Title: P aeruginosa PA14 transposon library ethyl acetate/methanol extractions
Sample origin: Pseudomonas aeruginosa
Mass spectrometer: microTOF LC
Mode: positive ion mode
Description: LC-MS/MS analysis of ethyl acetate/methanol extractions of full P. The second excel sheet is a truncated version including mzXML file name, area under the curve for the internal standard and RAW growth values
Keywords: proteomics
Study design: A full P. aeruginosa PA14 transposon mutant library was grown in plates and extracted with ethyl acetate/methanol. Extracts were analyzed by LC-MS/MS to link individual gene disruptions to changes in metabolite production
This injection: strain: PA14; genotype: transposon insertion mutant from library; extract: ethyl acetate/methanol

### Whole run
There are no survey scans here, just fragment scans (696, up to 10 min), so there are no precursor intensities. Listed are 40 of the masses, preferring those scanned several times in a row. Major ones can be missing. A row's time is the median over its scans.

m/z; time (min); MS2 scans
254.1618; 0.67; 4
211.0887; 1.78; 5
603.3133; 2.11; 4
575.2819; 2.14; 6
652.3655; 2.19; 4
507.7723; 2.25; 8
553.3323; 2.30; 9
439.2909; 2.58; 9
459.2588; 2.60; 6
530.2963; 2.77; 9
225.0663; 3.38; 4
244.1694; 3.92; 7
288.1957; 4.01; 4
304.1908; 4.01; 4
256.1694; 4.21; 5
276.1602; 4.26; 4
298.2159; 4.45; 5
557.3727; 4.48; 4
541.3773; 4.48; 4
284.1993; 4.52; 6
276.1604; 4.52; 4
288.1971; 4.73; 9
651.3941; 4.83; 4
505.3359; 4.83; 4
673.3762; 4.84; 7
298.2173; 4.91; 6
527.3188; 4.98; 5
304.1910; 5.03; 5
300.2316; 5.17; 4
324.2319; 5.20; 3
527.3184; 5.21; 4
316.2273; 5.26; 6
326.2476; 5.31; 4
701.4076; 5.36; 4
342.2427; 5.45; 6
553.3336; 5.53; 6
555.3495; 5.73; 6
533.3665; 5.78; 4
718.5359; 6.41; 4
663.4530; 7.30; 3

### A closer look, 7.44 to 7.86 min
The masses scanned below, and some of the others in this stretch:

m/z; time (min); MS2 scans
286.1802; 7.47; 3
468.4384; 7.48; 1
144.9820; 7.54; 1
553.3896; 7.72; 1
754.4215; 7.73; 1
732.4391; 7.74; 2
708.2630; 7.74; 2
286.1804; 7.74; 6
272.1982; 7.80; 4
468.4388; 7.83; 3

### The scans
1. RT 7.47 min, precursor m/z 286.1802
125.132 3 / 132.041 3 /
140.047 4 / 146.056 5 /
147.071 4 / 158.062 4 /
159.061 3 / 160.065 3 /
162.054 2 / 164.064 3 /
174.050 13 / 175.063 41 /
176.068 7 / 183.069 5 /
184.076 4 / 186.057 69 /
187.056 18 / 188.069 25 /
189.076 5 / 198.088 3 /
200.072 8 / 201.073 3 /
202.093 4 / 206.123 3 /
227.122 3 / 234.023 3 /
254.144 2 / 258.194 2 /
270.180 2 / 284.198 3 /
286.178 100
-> Probably not a sample metabolite as such: calcium adduct ion, CaC15H29NNa+.

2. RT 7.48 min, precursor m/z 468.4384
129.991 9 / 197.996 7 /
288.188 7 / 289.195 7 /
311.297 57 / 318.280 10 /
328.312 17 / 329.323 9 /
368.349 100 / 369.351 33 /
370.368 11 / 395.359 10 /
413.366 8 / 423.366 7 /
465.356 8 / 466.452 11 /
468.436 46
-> Tentative composition C29H58NO3+. This scan alone may not settle the call.

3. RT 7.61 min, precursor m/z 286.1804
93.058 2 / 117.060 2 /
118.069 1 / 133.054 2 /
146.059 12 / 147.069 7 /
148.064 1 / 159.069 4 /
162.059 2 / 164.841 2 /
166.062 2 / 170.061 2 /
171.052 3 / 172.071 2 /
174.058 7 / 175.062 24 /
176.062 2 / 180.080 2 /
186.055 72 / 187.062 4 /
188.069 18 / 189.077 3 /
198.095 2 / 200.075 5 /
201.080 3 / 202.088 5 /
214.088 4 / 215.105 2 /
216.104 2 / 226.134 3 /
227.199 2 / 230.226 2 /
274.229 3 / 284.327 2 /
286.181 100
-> Probably not a sample metabolite as such: calcium adduct ion, CaC15H29NNa+.

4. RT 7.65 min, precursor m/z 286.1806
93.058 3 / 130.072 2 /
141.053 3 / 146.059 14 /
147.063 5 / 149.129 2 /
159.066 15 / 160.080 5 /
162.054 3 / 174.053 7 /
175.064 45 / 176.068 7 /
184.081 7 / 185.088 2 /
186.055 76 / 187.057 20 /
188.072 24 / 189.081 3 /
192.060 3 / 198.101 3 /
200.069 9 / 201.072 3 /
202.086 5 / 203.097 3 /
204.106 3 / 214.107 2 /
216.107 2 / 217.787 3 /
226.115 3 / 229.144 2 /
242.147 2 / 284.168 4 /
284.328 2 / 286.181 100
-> Probably not a sample metabolite as such: calcium adduct ion, CaC15H29NNa+.

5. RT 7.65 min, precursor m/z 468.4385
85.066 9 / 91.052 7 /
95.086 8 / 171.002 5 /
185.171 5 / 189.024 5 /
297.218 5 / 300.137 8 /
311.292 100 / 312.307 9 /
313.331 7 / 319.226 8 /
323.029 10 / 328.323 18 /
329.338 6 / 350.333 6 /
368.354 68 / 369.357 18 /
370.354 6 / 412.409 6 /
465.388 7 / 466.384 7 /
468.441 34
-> [M+H]+ of C29H57NO3; probably CCCCCCCCCCCCCCCCCC(=O)OCCN1C(C)(C)CC(O)CC1(C)C or a near isomer.

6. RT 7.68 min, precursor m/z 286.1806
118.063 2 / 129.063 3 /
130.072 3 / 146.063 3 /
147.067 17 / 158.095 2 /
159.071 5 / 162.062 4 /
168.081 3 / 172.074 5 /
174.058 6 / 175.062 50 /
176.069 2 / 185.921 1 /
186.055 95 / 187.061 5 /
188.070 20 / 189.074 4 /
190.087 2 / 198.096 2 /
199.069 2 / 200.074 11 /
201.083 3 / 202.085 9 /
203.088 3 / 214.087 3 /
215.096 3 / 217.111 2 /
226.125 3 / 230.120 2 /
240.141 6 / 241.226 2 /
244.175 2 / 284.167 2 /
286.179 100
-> Probably not a sample metabolite as such: calcium adduct ion, CaC15H29NNa+.

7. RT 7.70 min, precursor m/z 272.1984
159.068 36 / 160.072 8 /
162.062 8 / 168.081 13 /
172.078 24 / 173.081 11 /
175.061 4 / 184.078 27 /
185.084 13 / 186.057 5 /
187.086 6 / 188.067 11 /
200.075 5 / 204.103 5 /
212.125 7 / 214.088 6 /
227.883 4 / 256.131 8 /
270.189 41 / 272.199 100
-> Probably not a sample metabolite as such: magnesium adduct ion, MgC13H27N3Na+. This scan alone may not settle the call.

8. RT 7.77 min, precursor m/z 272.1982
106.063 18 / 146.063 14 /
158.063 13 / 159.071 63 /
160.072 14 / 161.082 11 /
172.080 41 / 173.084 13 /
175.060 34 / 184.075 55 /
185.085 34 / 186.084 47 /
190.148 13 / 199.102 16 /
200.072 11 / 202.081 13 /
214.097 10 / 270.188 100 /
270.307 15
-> Probably not a sample metabolite as such: magnesium adduct ion, MgC13H27N3Na+. This scan alone may not settle the call.

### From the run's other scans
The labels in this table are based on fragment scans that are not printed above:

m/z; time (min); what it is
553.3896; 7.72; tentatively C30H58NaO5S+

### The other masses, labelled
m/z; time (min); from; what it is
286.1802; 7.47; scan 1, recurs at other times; probably a calcium adduct ion (perhaps background, or a peak's tail)
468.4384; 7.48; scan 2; tentatively C29H58NO3+
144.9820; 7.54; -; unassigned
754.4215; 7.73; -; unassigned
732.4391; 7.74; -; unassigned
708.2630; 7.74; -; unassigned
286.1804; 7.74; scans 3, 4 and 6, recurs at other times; probably a calcium adduct ion (perhaps background, or a peak's tail)
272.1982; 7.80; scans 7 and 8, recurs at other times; probably a magnesium adduct ion (perhaps background, or a peak's tail)
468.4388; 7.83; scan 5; likely CCCCCCCCCCCCCCCCCC(=O)OCCN1C(C)(C)CC(O)CC1(C)C or an isomer, C29H57NO3 [M+H]+, usually a lab contaminant